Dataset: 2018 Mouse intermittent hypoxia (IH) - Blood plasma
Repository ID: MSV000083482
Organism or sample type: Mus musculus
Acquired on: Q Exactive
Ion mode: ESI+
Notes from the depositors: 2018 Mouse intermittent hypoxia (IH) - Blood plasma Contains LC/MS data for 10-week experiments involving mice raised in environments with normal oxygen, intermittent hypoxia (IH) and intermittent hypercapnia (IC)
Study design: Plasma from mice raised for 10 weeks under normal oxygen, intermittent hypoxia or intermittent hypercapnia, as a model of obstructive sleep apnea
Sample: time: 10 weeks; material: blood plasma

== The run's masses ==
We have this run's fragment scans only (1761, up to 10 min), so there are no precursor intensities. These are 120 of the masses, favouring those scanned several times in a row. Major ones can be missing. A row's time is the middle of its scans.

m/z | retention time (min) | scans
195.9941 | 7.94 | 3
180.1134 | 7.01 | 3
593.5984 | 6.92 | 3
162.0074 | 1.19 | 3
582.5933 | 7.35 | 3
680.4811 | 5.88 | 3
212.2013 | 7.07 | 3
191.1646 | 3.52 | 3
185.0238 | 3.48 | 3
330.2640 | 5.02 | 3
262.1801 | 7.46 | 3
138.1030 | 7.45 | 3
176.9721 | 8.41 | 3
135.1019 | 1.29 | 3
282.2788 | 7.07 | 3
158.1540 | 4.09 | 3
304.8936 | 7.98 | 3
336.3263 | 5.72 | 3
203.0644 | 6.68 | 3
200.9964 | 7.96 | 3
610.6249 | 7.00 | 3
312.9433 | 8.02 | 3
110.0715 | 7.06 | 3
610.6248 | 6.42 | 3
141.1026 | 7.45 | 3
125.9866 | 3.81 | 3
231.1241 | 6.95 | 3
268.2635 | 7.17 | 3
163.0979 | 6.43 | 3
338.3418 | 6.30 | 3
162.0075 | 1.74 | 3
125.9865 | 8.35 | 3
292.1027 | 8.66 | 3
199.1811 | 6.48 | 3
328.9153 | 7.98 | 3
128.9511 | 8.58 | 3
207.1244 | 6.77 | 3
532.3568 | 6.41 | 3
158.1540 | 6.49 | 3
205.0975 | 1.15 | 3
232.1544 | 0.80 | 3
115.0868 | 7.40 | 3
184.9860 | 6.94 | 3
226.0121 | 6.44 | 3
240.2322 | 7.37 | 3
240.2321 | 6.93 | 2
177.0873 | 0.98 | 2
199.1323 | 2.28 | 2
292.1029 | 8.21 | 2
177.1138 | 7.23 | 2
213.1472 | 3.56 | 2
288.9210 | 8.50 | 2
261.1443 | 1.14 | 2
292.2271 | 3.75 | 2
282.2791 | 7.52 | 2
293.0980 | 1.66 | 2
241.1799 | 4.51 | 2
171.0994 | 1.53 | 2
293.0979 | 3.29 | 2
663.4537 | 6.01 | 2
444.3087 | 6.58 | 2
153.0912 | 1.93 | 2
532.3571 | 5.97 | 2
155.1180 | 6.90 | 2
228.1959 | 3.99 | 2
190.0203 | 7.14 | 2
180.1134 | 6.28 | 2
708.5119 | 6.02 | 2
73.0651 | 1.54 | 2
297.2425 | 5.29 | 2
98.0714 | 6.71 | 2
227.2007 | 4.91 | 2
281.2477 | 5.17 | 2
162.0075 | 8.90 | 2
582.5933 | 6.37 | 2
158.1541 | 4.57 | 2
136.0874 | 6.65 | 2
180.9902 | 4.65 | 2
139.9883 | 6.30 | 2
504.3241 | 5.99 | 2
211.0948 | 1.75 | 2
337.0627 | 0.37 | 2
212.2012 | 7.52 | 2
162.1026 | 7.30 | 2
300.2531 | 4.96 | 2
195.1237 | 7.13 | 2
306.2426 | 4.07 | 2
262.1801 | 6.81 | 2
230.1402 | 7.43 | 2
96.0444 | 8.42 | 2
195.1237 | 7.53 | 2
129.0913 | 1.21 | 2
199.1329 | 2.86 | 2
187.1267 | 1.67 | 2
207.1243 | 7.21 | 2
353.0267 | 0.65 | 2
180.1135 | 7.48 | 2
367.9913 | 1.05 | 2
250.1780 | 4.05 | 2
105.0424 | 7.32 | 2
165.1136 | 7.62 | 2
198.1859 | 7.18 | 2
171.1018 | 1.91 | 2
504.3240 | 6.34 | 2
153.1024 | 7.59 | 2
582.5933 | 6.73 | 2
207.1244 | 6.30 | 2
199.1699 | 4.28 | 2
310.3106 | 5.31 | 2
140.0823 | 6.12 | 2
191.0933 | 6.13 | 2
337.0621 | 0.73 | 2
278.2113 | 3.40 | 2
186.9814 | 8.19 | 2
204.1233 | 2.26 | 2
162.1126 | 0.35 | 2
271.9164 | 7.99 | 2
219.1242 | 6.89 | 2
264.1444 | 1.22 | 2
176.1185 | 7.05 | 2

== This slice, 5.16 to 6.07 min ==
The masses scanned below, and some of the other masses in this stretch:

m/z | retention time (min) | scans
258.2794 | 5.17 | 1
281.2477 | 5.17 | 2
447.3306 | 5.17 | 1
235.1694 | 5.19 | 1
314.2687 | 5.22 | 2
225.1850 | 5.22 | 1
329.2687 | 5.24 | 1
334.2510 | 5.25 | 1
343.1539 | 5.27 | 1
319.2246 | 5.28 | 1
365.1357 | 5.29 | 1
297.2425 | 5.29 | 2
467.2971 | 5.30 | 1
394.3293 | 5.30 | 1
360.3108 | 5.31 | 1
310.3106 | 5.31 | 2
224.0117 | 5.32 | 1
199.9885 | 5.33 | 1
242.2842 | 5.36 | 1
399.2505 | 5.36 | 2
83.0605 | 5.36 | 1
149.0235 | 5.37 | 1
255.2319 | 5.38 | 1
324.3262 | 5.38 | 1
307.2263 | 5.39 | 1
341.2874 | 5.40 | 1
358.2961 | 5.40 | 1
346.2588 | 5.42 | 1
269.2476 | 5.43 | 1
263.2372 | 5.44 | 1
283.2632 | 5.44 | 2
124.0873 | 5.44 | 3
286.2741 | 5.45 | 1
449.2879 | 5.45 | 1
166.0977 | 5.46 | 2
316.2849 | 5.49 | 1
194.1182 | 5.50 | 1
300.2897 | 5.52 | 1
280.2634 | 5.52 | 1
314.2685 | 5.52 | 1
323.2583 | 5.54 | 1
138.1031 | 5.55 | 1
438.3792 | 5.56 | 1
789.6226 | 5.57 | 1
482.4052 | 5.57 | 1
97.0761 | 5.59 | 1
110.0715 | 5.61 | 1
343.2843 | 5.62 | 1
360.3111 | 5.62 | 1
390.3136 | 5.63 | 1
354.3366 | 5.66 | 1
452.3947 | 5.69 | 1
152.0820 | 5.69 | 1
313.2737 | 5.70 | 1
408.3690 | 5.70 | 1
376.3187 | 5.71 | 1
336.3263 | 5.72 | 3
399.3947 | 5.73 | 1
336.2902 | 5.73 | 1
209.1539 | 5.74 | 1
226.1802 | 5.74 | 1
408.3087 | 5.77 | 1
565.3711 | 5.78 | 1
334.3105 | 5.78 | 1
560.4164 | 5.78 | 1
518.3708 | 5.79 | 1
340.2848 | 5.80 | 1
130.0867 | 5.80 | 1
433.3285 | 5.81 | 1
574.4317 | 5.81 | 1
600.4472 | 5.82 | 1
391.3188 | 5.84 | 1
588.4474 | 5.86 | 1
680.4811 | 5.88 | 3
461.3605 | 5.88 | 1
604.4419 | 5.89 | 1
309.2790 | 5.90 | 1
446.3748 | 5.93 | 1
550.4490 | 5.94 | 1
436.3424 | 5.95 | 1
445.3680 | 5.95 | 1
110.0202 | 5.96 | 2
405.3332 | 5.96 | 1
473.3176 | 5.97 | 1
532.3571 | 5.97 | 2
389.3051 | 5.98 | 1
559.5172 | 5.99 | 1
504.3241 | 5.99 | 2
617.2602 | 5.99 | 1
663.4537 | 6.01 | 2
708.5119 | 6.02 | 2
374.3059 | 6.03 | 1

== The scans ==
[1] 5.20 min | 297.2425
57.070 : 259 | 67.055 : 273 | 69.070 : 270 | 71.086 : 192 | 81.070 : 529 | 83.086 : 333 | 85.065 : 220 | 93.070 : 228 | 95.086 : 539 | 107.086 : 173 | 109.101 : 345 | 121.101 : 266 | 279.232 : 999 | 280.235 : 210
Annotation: The ion is C18H33O3+. Estimated probability 1.00.
Peak assignments:
  m/z 57.070 C4H9+
  m/z 67.055 C5H7+
  m/z 69.070 C5H9+
  m/z 71.086 C5H11+
  m/z 81.070 C6H9+
  m/z 83.086 C6H11+
  m/z 85.065 C5H9O+
  m/z 93.070 C7H9+
  m/z 95.086 C7H11+
  m/z 107.086 C8H11+ (C10H22O3 lost)
  m/z 109.101 C8H13+ (C10H20O3 lost)
  m/z 121.101 C9H13+ (C9H20O3 lost)
  m/z 279.232 C18H31O2+ (H2O lost)

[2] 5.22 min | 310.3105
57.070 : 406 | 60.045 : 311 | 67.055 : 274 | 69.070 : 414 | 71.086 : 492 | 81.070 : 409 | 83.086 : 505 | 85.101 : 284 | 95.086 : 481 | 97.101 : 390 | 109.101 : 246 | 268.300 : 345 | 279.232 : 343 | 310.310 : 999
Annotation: Best ion formula, uncertain: C20H40NO+. Estimated probability 0.87.
Peak assignments:
  m/z 57.070 C4H9+
  m/z 60.045 C2H6NO+
  m/z 67.055 C5H7+
  m/z 69.070 C5H9+
  m/z 71.086 C5H11+
  m/z 81.070 C6H9+
  m/z 83.086 C6H11+
  m/z 85.101 C6H13+
  m/z 95.086 C7H11+
  m/z 97.101 C7H13+
  m/z 109.101 C8H13+
  m/z 268.300 C18H38N+ (C2H2O lost)
  m/z 310.310 C20H40NO+ (precursor)

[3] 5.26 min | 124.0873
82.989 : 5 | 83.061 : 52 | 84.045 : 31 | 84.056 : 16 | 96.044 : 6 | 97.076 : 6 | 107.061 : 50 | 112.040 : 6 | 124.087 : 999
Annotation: The ion is C6H10N3+. Estimated probability 1.00. Likely class: Diazines.
Peak assignments:
  m/z 83.061 C4H7N2+ (C2H3N lost)
  m/z 84.056 C3H6N3+ (C3H4 lost)
  m/z 97.076 C5H9N2+ (HCN lost)
  m/z 107.061 C6H7N2+ (NH3 lost)
  m/z 124.087 C6H10N3+ (precursor)

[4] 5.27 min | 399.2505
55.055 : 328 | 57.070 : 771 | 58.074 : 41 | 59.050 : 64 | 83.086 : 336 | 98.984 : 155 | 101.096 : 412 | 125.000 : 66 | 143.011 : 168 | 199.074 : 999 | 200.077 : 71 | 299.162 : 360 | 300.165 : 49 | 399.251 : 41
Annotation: Tri(butoxyethyl)phosphate, CCCCOCCOP(=O)(OCCOCCCC)OCCOCCCC; C18H39O7P, [M+H]+. No standard was run. Estimated probability 0.97. Likely class: Organic phosphoric acids and derivatives.
Peak assignments:
  m/z 55.055 C4H7+
  m/z 57.070 C4H9+
  m/z 59.050 C3H7O+
  m/z 83.086 C6H11+
  m/z 98.984 H4O4P+
  m/z 101.096 C6H13O+
  m/z 125.000 C2H6O4P+
  m/z 143.011 C2H8O5P+
  m/z 199.074 C6H16O5P+
  m/z 299.162 C12H28O6P+ (C6H12O lost)
  m/z 399.251 C18H40O7P+ (precursor)
Candidates for C18H39O7P [M+H]+, with the chance of each:
  Tri(butoxyethyl)phosphate, CCCCOCCOP(=O)(OCCOCCCC)OCCOCCCC (0.97)
  something else (0.03)

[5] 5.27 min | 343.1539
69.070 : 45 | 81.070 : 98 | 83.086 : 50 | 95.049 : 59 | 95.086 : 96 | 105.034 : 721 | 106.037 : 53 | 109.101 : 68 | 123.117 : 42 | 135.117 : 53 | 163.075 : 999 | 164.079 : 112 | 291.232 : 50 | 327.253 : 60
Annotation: [M+H]+ of C20H22O5; best candidate, uncertain: Di(propylene glycol) dibenzoate, CC(COCC(C)OC(=O)c1ccccc1)OC(=O)c1ccccc1. Estimated probability 0.57. Likely class: Benzene and substituted derivatives.
Peak assignments:
  m/z 69.070 C5H9+
  m/z 81.070 C6H9+
  m/z 83.086 C6H11+
  m/z 95.049 C6H7O+
  m/z 95.086 C7H11+
  m/z 105.034 C7H5O+
  m/z 109.101 C8H13+
  m/z 123.117 C9H15+
  m/z 135.117 C10H15+
  m/z 163.075 C10H11O2+ (C10H12O3 lost)
Candidates for C20H22O5 [M+H]+, with the chance of each:
  Di(propylene glycol) dibenzoate, CC(COCC(C)OC(=O)c1ccccc1)OC(=O)c1ccccc1 (0.57)
  2-(2-benzoyloxypropoxy)propyl benzoate, CC(COC(=O)c1ccccc1)OCC(C)OC(=O)c1ccccc1 (0.11)
  3-(3-benzoyloxypropoxy)propyl benzoate, O=C(OCCCOCCCOC(=O)c1ccccc1)c1ccccc1 (0.10)
  2-(1-benzoyloxypropan-2-yloxy)propyl benzoate, CC(COC(=O)c1ccccc1)OC(C)COC(=O)c1ccccc1 (0.09)
  something else (0.13)

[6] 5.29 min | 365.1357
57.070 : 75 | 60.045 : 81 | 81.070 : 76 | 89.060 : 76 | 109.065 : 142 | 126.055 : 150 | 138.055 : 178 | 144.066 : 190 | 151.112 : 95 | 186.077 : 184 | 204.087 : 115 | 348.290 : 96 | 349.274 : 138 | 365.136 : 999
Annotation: Comes out with scan 5, and together they fit one molecule, C20H22O5, as [M+H]+ there and [M+Na]+ here. The ion is then C20H22NaO5+.

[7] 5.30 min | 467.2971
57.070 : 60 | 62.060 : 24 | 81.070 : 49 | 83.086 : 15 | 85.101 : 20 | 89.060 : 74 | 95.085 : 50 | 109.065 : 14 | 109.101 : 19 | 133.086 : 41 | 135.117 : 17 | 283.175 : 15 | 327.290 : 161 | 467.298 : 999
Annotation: Ion C24H44NaO7+, likely [M+Na]+ of C24H44O7; structure open. This ion alone may not settle the call. Estimated probability 0.80.
Peak assignments:
  m/z 57.070 C4H9+
  m/z 81.070 C6H9+
  m/z 83.086 C6H11+
  m/z 85.101 C6H13+
  m/z 95.085 C7H11+
  m/z 109.065 C7H9O+
  m/z 109.101 C8H13+
  m/z 135.117 C10H15+
  m/z 283.175 C12H27O7+ (C12H17Na lost)
  m/z 327.290 C20H39O3+ (C4H5NaO4 lost)
  m/z 467.298 C24H44NaO7+ (precursor)

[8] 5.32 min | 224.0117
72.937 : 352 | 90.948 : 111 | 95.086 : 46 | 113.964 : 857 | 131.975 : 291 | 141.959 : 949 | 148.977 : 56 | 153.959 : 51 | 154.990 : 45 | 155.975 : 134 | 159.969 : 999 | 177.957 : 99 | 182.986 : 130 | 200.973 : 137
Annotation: Likely inorganic or metal-containing ion. Estimated probability 0.80.

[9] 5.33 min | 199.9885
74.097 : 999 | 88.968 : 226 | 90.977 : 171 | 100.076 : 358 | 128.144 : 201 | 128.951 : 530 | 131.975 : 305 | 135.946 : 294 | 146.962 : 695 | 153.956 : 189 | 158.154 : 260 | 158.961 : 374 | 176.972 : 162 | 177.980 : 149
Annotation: Likely inorganic or metal-containing ion. Estimated probability 0.80.

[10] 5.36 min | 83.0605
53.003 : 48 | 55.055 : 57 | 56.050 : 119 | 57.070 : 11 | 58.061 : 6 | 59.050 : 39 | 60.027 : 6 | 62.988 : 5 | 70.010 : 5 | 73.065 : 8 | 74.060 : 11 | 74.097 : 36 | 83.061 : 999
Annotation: Ion C4H7N2+, likely [M+H]+ of C4H6N2; structure open.

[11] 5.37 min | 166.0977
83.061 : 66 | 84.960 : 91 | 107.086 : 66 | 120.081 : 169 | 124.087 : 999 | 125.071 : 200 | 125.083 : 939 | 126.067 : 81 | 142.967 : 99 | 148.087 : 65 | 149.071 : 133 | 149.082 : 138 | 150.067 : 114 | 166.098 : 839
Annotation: Ion C8H12N3O+, likely [M+H]+ of C8H11N3O; structure open. Estimated probability 0.84.
Peak assignments:
  m/z 83.061 C4H7N2+ (C4H5NO lost)
  m/z 124.087 C6H10N3+ (C2H2O lost)
  m/z 125.071 C6H9N2O+ (C2H3N lost)
  m/z 126.067 C5H8N3O+ (C3H4 lost)
  m/z 148.087 C8H10N3+ (H2O lost)
  m/z 149.071 C8H9N2O+ (NH3 lost)
  m/z 150.067 C7H8N3O+ (CH4 lost)
  m/z 166.098 C8H12N3O+ (precursor)
Candidates for C8H11N3O [M+H]+, with the chance of each:
  N-(2,5-dimethylpyrimidin-4-yl)acetamide, CC(=O)Nc1nc(C)ncc1C (in silico) (0.09)
  CC(=O)Nc1cnc(C)nc1C (in silico) (0.04)
  CC(=O)Nc1nc(C)cnc1C (in silico) (0.04)
  something else (0.83)

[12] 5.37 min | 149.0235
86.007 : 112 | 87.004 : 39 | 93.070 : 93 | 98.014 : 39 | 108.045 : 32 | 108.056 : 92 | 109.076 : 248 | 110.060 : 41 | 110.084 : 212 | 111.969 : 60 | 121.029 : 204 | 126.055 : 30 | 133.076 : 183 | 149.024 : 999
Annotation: Best ion formula, uncertain: C8H5O3+.

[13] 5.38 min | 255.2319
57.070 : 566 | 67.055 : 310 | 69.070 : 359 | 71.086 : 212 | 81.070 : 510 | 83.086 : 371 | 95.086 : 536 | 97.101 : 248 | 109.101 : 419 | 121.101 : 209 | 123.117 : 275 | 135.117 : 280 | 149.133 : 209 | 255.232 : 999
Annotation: The ion is C16H31O2+. Estimated probability 1.00.
Peak assignments:
  m/z 57.070 C4H9+ (C12H22O2 lost)
  m/z 67.055 C5H7+ (C11H24O2 lost)
  m/z 69.070 C5H9+ (C11H22O2 lost)
  m/z 71.086 C5H11+ (C11H20O2 lost)
  m/z 81.070 C6H9+ (C10H22O2 lost)
  m/z 83.086 C6H11+ (C10H20O2 lost)
  m/z 95.086 C7H11+ (C9H20O2 lost)
  m/z 97.101 C7H13+ (C9H18O2 lost)
  m/z 109.101 C8H13+ (C8H18O2 lost)
  m/z 121.101 C9H13+
  m/z 123.117 C9H15+ (C7H16O2 lost)
  m/z 135.117 C10H15+
  m/z 255.232 C16H31O2+ (precursor)

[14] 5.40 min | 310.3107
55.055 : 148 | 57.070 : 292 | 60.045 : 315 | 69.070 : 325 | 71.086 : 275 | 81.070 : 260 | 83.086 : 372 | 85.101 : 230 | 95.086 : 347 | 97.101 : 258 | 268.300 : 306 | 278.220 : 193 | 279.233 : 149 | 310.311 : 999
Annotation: The ion is C20H40NO+. Estimated probability 0.91.
Peak assignments:
  m/z 55.055 C4H7+
  m/z 57.070 C4H9+
  m/z 60.045 C2H6NO+
  m/z 69.070 C5H9+
  m/z 71.086 C5H11+
  m/z 81.070 C6H9+
  m/z 83.086 C6H11+
  m/z 85.101 C6H13+
  m/z 95.086 C7H11+
  m/z 97.101 C7H13+
  m/z 268.300 C18H38N+ (C2H2O lost)
  m/z 310.311 C20H40NO+ (precursor)

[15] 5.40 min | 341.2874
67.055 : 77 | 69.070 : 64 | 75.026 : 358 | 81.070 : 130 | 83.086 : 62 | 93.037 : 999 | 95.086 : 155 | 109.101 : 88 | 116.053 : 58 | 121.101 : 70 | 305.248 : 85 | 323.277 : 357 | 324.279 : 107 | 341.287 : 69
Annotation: Mass differences fit H2O to 323.277. Ranked ion formulas (unconfirmed): C21H41OS+ 0.53. Under C21H41OS+: assigned product ions: 323.277 C21H39S+, 121.101 C9H13+, 109.101 C8H13+, 95.086 C7H11+, 93.037 C3H9OS+, 83.086 C6H11+, 81.070 C6H9+, 75.026 C3H7S+, 69.070 C5H9+, 67.055 C5H7+.

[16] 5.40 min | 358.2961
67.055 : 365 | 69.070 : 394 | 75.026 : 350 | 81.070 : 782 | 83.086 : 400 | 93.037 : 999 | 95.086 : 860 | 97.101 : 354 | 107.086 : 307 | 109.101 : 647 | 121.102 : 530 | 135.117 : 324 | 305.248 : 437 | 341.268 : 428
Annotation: Ion C20H40NO4+, likely [M+NH4]+ of C20H36O4; structure open. Estimated probability 0.84.
Peak assignments:
  m/z 67.055 C5H7+
  m/z 69.070 C5H9+
  m/z 81.070 C6H9+
  m/z 83.086 C6H11+
  m/z 95.086 C7H11+
  m/z 97.101 C7H13+
  m/z 107.086 C8H11+
  m/z 109.101 C8H13+
  m/z 121.102 C9H13+
  m/z 135.117 C10H15+
  m/z 305.248 C20H33O2+ (2 H2O + NH3 lost)
  m/z 341.268 C20H37O4+ (NH3 lost)

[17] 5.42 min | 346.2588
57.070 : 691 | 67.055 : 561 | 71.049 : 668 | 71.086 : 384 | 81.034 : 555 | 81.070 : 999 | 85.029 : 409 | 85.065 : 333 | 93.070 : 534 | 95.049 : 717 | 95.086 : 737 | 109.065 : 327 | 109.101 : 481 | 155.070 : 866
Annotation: Ion C18H36NO5+, likely [M+NH4]+ of C18H32O5; structure open. A better scan would help confirm this. Estimated probability 0.82.
Peak assignments:
  m/z 57.070 C4H9+
  m/z 67.055 C5H7+
  m/z 71.049 C4H7O+
  m/z 71.086 C5H11+
  m/z 81.034 C5H5O+
  m/z 81.070 C6H9+
  m/z 85.029 C4H5O2+
  m/z 85.065 C5H9O+
  m/z 93.070 C7H9+
  m/z 95.049 C6H7O+
  m/z 95.086 C7H11+
  m/z 109.065 C7H9O+
  m/z 109.101 C8H13+
  m/z 155.070 C8H11O3+

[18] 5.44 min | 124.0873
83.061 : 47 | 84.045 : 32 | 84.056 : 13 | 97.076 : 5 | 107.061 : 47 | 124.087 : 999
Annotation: The ion is C6H10N3+. Estimated probability 1.00. Likely class: Diazines.
Peak assignments:
  m/z 83.061 C4H7N2+ (C2H3N lost)
  m/z 84.056 C3H6N3+ (C3H4 lost)
  m/z 97.076 C5H9N2+ (HCN lost)
  m/z 107.061 C6H7N2+ (NH3 lost)
  m/z 124.087 C6H10N3+ (precursor)

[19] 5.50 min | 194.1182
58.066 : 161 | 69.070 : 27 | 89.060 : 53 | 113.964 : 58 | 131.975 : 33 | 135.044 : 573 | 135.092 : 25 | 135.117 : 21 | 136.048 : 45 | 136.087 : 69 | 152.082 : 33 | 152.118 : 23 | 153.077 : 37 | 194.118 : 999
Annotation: The ion is C11H16NO2+. Estimated probability 1.00.
Peak assignments:
  m/z 58.066 C3H8N+ (C8H8O2 lost)
  m/z 69.070 C5H9+ (C6H7NO2 lost)
  m/z 135.044 C8H7O2+ (C3H9N lost)
  m/z 194.118 C11H16NO2+ (precursor)
Candidates for C11H16NO2 [M]+, with the chance of each:
  (4-carboxyphenyl)methyl-trimethylazanium, C[N+](C)(C)Cc1ccc(C(=O)O)cc1 (0.41)
  something else (0.59)

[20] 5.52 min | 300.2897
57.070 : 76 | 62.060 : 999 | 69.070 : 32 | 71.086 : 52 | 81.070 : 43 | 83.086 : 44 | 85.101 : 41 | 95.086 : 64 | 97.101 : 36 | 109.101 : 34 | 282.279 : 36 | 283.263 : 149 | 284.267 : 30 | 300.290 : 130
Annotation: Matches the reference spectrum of Palmitoylethanolamide. Formula C18H37NO2, ion [M+H]+, structure C(CCCCCCCCCCCC)CCC(=O)NCCO. Chain isomers are possible. Class: Organic acids and derivatives / Carboximidic acids and derivatives.
Peak assignments:
  m/z 57.070 C4H9+
  m/z 62.060 C2H8NO+
  m/z 69.070 C5H9+
  m/z 71.086 C5H11+
  m/z 81.070 C6H9+
  m/z 83.086 C6H11+
  m/z 85.101 C6H13+
  m/z 95.086 C7H11+
  m/z 97.101 C7H13+
  m/z 109.101 C8H13+
  m/z 282.279 C18H36NO+ (H2O lost)
  m/z 283.263 C18H35O2+ (NH3 lost)
  m/z 300.290 C18H38NO2+ (precursor)

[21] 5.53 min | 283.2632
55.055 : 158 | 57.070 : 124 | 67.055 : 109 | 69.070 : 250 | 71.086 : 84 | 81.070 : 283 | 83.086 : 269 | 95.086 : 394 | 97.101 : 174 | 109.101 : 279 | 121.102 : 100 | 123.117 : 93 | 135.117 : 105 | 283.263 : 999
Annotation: Appears at about the same time as scan 20, and together they fit one molecule, C18H37NO2, as [M+H]+ there and [M+H-NH3]+ here. That would make the ion C18H35O2+.
Peak assignments:
  m/z 55.055 C4H7+
  m/z 57.070 C4H9+
  m/z 67.055 C5H7+
  m/z 69.070 C5H9+
  m/z 71.086 C5H11+
  m/z 81.070 C6H9+
  m/z 83.086 C6H11+
  m/z 95.086 C7H11+ (C11H24O2 lost)
  m/z 97.101 C7H13+ (C11H22O2 lost)
  m/z 109.101 C8H13+ (C10H22O2 lost)
  m/z 121.102 C9H13+
  m/z 123.117 C9H15+ (C9H20O2 lost)
  m/z 135.117 C10H15+
  m/z 283.263 C18H35O2+ (precursor)

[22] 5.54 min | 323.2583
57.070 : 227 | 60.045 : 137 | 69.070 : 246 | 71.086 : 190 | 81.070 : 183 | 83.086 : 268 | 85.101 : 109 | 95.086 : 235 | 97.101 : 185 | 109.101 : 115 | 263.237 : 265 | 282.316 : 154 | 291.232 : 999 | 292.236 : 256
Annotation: The ion is C20H35O3+. Estimated probability 1.00.
Peak assignments:
  m/z 57.070 C4H9+
  m/z 69.070 C5H9+
  m/z 71.086 C5H11+
  m/z 81.070 C6H9+
  m/z 83.086 C6H11+
  m/z 85.101 C6H13+
  m/z 95.086 C7H11+
  m/z 97.101 C7H13+
  m/z 109.101 C8H13+
  m/z 263.237 C18H31O+ (C2H4O2 lost)
  m/z 291.232 C19H31O2+ (CH4O lost)

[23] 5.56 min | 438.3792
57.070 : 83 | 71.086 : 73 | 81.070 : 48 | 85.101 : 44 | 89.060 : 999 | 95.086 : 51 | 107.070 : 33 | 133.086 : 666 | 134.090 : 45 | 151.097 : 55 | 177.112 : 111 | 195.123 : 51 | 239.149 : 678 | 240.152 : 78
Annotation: Ion C23H52NO6+, likely [M+NH4]+ of C23H48O6; structure open. Estimated probability 0.95. Likely class: Organooxygen compounds.
Peak assignments:
  m/z 57.070 C4H9+
  m/z 71.086 C5H11+
  m/z 81.070 C6H9+
  m/z 85.101 C6H13+
  m/z 95.086 C7H11+
  m/z 151.097 C6H15O4+
  m/z 195.123 C8H19O5+
  m/z 239.149 C10H23O6+ (C13H29N lost)
Candidates for C23H48O6 [M+NH4]+, with the chance of each:
  2-[2-[2-[2-(2-tridecoxyethoxy)ethoxy]ethoxy]ethoxy]ethanol, CCCCCCCCCCCCCOCCOCCOCCOCCOCCO (0.22)
  CCCCCCCCCCCC(C)OCCOCCOCCOCCOCCO (in silico) (0.05)
  something else (0.73)

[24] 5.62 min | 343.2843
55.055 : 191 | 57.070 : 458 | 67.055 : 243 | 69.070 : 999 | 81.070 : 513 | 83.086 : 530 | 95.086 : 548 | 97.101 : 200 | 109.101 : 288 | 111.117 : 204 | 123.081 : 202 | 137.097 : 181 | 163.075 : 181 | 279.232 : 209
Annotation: Ion C20H39O4+, likely [M+H]+ of C20H38O4; structure open. Estimated probability 0.80.
Peak assignments:
  m/z 55.055 C4H7+
  m/z 57.070 C4H9+
  m/z 67.055 C5H7+
  m/z 69.070 C5H9+
  m/z 81.070 C6H9+
  m/z 83.086 C6H11+
  m/z 95.086 C7H11+
  m/z 97.101 C7H13+
  m/z 109.101 C8H13+
  m/z 111.117 C8H15+
  m/z 123.081 C8H11O+
  m/z 137.097 C9H13O+
  m/z 279.232 C18H31O2+

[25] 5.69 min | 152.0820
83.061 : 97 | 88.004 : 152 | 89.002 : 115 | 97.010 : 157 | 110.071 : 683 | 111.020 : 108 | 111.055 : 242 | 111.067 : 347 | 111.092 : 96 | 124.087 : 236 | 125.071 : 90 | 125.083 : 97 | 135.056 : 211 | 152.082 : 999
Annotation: The ion is C7H10N3O+. Estimated probability 1.00.
Peak assignments:
  m/z 83.061 C4H7N2+ (C3H3NO lost)
  m/z 110.071 C5H8N3+ (C2H2O lost)
  m/z 111.055 C5H7N2O+ (C2H3N lost)
  m/z 124.087 C6H10N3+ (CO lost)
  m/z 125.071 C6H9N2O+ (HCN lost)
  m/z 135.056 C7H7N2O+ (NH3 lost)
  m/z 152.082 C7H10N3O+ (precursor)

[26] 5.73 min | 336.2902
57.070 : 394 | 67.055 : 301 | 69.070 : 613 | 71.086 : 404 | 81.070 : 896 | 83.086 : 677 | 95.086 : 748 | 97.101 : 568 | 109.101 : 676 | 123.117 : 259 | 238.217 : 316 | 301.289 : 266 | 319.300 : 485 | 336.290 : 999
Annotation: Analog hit: FA 20:2;O | [M+H-H2O]+ | delta +29.0265 | +CH3N. Ion formula C21H38NO2+. The link is tentative.
Peak assignments:
  m/z 57.070 C4H9+
  m/z 67.055 C5H7+
  m/z 69.070 C5H9+
  m/z 71.086 C5H11+
  m/z 81.070 C6H9+
  m/z 83.086 C6H11+
  m/z 95.086 C7H11+
  m/z 97.101 C7H13+
  m/z 109.101 C8H13+
  m/z 123.117 C9H15+
  m/z 336.290 C21H38NO2+ (precursor)

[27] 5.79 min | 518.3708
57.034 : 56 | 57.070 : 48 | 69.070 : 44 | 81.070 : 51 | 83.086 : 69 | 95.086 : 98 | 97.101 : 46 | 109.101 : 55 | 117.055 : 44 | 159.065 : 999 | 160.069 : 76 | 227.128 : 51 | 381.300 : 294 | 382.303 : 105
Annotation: Ion C27H52NO8+, likely [M+NH4]+ of C27H48O8; structure open. Estimated probability 0.96.
Peak assignments:
  m/z 57.034 C3H5O+
  m/z 57.070 C4H9+
  m/z 69.070 C5H9+
  m/z 81.070 C6H9+
  m/z 83.086 C6H11+
  m/z 95.086 C7H11+
  m/z 97.101 C7H13+
  m/z 109.101 C8H13+
  m/z 117.055 C5H9O3+
  m/z 159.065 C7H11O4+
  m/z 227.128 C12H19O4+
  m/z 381.300 C23H41O4+ (C4H11NO4 lost)
Candidates for C27H48O8 [M+NH4]+, with the chance of each:
  2,3-diacetyloxypropyl 12-acetyloxyoctadecanoate, CCCCCCC(CCCCCCCCCCC(=O)OCC(COC(C)=O)OC(C)=O)OC(C)=O (0.45)
  1,3-diacetyloxypropan-2-yl 12-acetyloxyoctadecanoate, CCCCCCC(CCCCCCCCCCC(=O)OC(COC(C)=O)COC(C)=O)OC(C)=O (0.07)
  CCCCCCCC(CCCCCCCCCC(=O)OCC(COC(C)=O)OC(C)=O)OC(C)=O (0.06)
  2,3-diacetyloxypropyl 9-acetyloxyoctadecanoate, CCCCCCCCCC(CCCCCCCC(=O)OCC(COC(C)=O)OC(C)=O)OC(C)=O (0.04)
  1,3-diacetyloxypropan-2-yl 10-acetyloxyoctadecanoate, CCCCCCCCC(CCCCCCCCC(=O)OC(COC(C)=O)COC(C)=O)OC(C)=O (0.03)
  something else (0.35)

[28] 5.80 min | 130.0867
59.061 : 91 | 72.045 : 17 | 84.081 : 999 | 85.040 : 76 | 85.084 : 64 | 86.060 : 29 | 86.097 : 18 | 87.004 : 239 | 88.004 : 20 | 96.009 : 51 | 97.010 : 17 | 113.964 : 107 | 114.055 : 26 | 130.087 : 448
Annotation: Ion C6H12NO2+, likely [M+H]+ of C6H11NO2; structure open. Estimated probability 0.96. Likely class: Carboxylic acids and derivatives.
Peak assignments:
  m/z 84.081 C5H10N+ (CH2O2 lost)
  m/z 130.087 C6H12NO2+ (precursor)
Candidates for C6H11NO2 [M+H]+, with the chance of each:
  Pipecolic acid, O=C(O)C1CCCCN1 (0.30)
  something else (0.70)

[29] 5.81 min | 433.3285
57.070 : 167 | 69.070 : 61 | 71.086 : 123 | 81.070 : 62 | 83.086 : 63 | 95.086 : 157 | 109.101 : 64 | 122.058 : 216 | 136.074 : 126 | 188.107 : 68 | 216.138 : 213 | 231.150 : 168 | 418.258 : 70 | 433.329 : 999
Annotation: The ion is C25H46NaO4+. This ion alone may not settle the call. Estimated probability 0.95.
Peak assignments:
  m/z 57.070 C4H9+
  m/z 69.070 C5H9+
  m/z 71.086 C5H11+
  m/z 81.070 C6H9+
  m/z 83.086 C6H11+
  m/z 95.086 C7H11+
  m/z 109.101 C8H13+
  m/z 433.329 C25H46NaO4+ (precursor)

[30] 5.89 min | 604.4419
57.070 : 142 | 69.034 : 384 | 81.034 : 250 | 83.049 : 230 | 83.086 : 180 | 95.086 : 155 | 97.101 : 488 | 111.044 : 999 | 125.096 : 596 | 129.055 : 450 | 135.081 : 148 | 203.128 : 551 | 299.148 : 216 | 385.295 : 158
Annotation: Ion C32H62NO9+, likely [M+NH4]+ of C32H58O9; structure open. Estimated probability 1.00.
Peak assignments:
  m/z 57.070 C4H9+
  m/z 69.034 C4H5O+
  m/z 81.034 C5H5O+
  m/z 83.049 C5H7O+
  m/z 83.086 C6H11+
  m/z 95.086 C7H11+
  m/z 97.101 C7H13+
  m/z 111.044 C6H7O2+
  m/z 125.096 C8H13O+
  m/z 129.055 C6H9O3+
  m/z 135.081 C9H11O+
  m/z 203.128 C10H19O4+
  m/z 299.148 C15H23O6+
  m/z 385.295 C22H41O5+

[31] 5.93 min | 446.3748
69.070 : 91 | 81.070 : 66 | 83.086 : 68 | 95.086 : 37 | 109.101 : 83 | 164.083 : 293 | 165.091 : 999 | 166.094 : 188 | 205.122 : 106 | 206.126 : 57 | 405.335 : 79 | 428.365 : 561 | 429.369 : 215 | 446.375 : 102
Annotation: Formula C27H47N3O2 ([M+H]+), rings plus double bonds: 6. No structure assigned.
Peak assignments:
  m/z 69.070 C5H9+
  m/z 81.070 C6H9+
  m/z 83.086 C6H11+
  m/z 109.101 C8H13+
  m/z 164.083 C10H12O2+•
  m/z 165.091 C10H13O2+
  m/z 205.122 C13H17O2+
  m/z 428.365 C27H46N3O+ (H2O lost)
  m/z 446.375 C27H48N3O2+ (precursor)

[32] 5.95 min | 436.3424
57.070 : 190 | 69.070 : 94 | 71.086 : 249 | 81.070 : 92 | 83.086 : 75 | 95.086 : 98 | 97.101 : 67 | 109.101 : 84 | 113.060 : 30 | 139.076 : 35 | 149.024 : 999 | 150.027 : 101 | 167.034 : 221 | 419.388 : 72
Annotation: The ion is C26H46NO4+. Estimated probability 1.00. Likely class: Benzene and substituted derivatives.
Peak assignments:
  m/z 57.070 C4H9+
  m/z 69.070 C5H9+
  m/z 71.086 C5H11+
  m/z 81.070 C6H9+
  m/z 83.086 C6H11+
  m/z 95.086 C7H11+
  m/z 97.101 C7H13+
  m/z 109.101 C8H13+
  m/z 149.024 C8H5O3+
  m/z 167.034 C8H7O4+

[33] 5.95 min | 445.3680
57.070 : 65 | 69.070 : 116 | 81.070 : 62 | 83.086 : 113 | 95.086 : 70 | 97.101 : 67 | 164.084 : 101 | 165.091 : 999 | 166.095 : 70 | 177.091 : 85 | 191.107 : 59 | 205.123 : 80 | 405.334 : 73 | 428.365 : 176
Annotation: Ion C29H49O3+, likely [M+H]+ of C29H48O3; structure open. Estimated probability 0.87. Likely class: Prenol lipids.
Peak assignments:
  m/z 57.070 C4H9+
  m/z 69.070 C5H9+
  m/z 81.070 C6H9+
  m/z 83.086 C6H11+
  m/z 95.086 C7H11+
  m/z 97.101 C7H13+
  m/z 164.084 C10H12O2+•
  m/z 165.091 C10H13O2+
  m/z 177.091 C11H13O2+
  m/z 191.107 C12H15O2+
  m/z 205.123 C13H17O2+
  m/z 428.365 C29H48O2+•
Candidates for C29H48O3 [M+H]+, with the chance of each:
  Cc1c(C)c2c(c(C)c1O)CC(=O)C(C)(CCCC(C)CCCC(C)CCCC(C)C)O2 (0.17)
  Cc1c(C)c2c(c(C)c1O)CCC(C)(CCCC(C)CCCC(C)CCCC1(C)CO1)O2 (in silico) (0.06)
  something else (0.77)

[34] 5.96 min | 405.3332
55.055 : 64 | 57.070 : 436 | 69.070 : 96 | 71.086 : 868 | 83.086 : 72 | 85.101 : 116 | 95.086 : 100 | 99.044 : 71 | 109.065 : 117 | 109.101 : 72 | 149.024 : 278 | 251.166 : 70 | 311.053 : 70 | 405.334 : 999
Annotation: By mass alone: 109.101 C8H13+, 109.065 C7H9O+, 99.044 C5H7O2+, 95.086 C7H11+, 85.101 C6H13+, 83.086 C6H11+, 71.086 C5H11+, 69.070 C5H9+, 57.070 C4H9+, 55.055 C4H7+.

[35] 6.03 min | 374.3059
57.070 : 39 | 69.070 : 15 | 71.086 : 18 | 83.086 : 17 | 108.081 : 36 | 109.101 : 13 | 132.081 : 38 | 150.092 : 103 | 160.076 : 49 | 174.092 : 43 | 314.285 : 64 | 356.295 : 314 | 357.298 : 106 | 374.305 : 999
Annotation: Ion C24H40NO2+, likely [M+H]+ of C24H39NO2; structure open. Estimated probability 0.90.
Peak assignments:
  m/z 57.070 C4H9+
  m/z 69.070 C5H9+
  m/z 71.086 C5H11+
  m/z 83.086 C6H11+
  m/z 108.081 C7H10N+
  m/z 109.101 C8H13+
  m/z 132.081 C9H10N+
  m/z 150.092 C9H12NO+
  m/z 160.076 C10H10NO+
  m/z 174.092 C11H12NO+
  m/z 314.285 C22H36N+ (C2H4O2 lost)
  m/z 356.295 C24H38NO+ (H2O lost)
  m/z 374.305 C24H40NO2+ (precursor)

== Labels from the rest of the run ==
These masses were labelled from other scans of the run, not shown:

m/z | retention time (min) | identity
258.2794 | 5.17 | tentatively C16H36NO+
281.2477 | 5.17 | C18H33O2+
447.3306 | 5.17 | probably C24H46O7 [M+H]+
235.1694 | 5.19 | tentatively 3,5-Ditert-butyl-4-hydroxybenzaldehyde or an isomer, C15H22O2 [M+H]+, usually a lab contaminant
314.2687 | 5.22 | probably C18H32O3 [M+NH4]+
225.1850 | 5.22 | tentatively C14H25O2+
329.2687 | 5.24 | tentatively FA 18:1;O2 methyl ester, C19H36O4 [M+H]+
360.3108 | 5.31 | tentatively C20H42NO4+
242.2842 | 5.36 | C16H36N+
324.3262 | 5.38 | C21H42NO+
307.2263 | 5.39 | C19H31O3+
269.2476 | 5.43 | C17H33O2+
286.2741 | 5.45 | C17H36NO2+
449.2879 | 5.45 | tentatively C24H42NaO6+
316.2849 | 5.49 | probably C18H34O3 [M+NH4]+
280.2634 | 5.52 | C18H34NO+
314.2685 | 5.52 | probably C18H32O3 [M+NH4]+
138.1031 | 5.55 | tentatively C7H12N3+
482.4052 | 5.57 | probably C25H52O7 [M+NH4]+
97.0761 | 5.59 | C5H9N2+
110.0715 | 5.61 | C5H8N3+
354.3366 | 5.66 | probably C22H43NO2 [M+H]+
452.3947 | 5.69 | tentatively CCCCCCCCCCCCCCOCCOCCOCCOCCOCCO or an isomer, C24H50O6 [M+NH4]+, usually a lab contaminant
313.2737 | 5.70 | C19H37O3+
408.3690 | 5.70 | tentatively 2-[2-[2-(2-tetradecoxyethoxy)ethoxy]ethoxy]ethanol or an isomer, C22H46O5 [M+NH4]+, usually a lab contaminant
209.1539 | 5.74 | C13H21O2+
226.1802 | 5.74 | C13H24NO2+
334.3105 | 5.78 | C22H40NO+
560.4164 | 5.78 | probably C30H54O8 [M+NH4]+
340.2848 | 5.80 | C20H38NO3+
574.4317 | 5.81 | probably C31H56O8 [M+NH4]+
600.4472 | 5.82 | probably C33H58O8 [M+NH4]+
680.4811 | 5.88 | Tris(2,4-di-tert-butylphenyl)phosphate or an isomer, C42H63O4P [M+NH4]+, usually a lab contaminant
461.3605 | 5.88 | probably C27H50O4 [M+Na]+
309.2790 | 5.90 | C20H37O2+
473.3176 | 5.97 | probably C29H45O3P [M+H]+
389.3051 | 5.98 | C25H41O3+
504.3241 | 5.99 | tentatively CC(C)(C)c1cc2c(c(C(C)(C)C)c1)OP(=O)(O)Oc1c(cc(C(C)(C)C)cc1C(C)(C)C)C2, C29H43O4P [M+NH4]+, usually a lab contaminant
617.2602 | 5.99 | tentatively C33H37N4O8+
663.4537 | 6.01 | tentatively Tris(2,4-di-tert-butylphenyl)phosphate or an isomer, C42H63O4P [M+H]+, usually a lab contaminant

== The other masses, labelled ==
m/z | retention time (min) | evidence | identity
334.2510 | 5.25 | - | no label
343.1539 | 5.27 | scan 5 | tentatively Di(propylene glycol) dibenzoate, C20H22O5 [M+H]+, usually a lab contaminant
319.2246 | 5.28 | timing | probably [M+Na]+ of the molecule that gives 314.2687 (C18H32O3)
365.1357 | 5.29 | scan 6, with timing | probably [M+Na]+ of the molecule that gives 343.1539 (tentatively Di(propylene glycol) dibenzoate), usually a lab contaminant
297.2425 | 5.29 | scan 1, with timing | probably [M+H]+ of the molecule that gives 314.2687 (C18H32O3)
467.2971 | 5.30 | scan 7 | probably C24H44O7 [M+Na]+
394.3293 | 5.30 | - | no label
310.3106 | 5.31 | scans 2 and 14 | tentatively C20H40NO+
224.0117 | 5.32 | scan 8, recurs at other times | probably an inorganic or metal-containing ion (perhaps background, or a peak's tail)
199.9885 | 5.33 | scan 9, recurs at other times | probably an inorganic or metal-containing ion (perhaps background, or a peak's tail)
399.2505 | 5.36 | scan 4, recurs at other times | Tri(butoxyethyl)phosphate, C18H39O7P [M+H]+, usually a lab contaminant (perhaps background, or a peak's tail)
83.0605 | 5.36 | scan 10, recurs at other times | probably C4H6N2 [M+H]+ (perhaps background, or a peak's tail)
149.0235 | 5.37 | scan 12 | tentatively C8H5O3+
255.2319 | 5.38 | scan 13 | C16H31O2+
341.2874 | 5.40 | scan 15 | no label
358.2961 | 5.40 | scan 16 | probably C20H36O4 [M+NH4]+
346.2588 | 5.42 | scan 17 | probably C18H32O5 [M+NH4]+
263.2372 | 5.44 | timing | probably [M+H-2H2O]+ of the molecule that gives 316.2849 (C18H34O3)
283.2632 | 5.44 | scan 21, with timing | probably [M+H-NH3]+ of the molecule that gives 300.2897 (putatively Palmitoylethanolamide or an isomer)
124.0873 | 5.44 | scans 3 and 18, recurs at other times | C6H10N3+ (perhaps background, or a peak's tail)
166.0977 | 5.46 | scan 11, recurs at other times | probably C8H11N3O [M+H]+ (perhaps background, or a peak's tail)
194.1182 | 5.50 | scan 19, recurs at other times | C11H16NO2+ (perhaps background, or a peak's tail)
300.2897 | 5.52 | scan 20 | putatively Palmitoylethanolamide or an isomer, C18H37NO2 [M+H]+
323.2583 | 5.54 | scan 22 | C20H35O3+
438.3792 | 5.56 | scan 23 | probably C23H48O6 [M+NH4]+
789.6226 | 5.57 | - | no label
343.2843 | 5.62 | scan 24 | probably C20H38O4 [M+H]+
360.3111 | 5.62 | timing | probably [M+NH4]+ of the molecule that gives 343.2843 (C20H38O4)
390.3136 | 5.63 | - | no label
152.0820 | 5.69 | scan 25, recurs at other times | C7H10N3O+ (perhaps background, or a peak's tail)
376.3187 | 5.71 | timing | probably [M+Na]+ of the molecule that gives 354.3366 (C22H43NO2)
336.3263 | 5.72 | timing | probably [M+H-H2O]+ of the molecule that gives 354.3366 (C22H43NO2)
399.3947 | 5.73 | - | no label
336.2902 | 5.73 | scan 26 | C21H38NO2+
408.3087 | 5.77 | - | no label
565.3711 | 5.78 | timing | probably [M+Na]+ of the molecule that gives 560.4164 (C30H54O8)
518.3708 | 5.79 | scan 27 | probably C27H48O8 [M+NH4]+
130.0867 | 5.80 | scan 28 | probably C6H11NO2 [M+H]+
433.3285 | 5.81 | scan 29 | probably C25H46NaO4+
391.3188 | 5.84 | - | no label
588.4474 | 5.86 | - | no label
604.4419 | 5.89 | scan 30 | probably C32H58O9 [M+NH4]+
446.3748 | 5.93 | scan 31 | probably C27H47N3O2 [M+H]+
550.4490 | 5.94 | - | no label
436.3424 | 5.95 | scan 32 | C26H46NO4+
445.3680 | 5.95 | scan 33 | probably C29H48O3 [M+H]+
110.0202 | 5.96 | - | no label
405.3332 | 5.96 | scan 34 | no label
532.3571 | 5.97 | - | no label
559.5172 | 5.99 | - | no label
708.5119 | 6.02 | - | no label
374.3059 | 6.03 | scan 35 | probably C24H39NO2 [M+H]+

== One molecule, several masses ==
- At 5.22 min, 3 masses probably come from one molecule, C18H32O3: 314.2687 [M+NH4]+, 297.2425 [M+H]+ and 319.2246 [M+Na]+.
- At 5.27 min, 2 masses probably come from one molecule, tentatively Di(propylene glycol) dibenzoate (C20H22O5), usually a lab contaminant: 343.1539 [M+H]+ and 365.1357 [M+Na]+.
- At 5.49 min, 2 masses probably come from one molecule, C18H34O3: 316.2849 [M+NH4]+ and 263.2372 [M+H-2H2O]+.
- At 5.52 min, 2 masses probably come from one molecule, putatively Palmitoylethanolamide or an isomer (C18H37NO2): 300.2897 [M+H]+ and 283.2632 [M+H-NH3]+.
- At 5.62 min, 2 masses probably come from one molecule, C20H38O4: 343.2843 [M+H]+ and 360.3111 [M+NH4]+.
- At 5.66 min, 3 masses probably come from one molecule, C22H43NO2: 354.3366 [M+H]+, 376.3187 [M+Na]+ and 336.3263 [M+H-H2O]+.
- At 5.78 min, 2 masses probably come from one molecule, C30H54O8: 560.4164 [M+NH4]+ and 565.3711 [M+Na]+.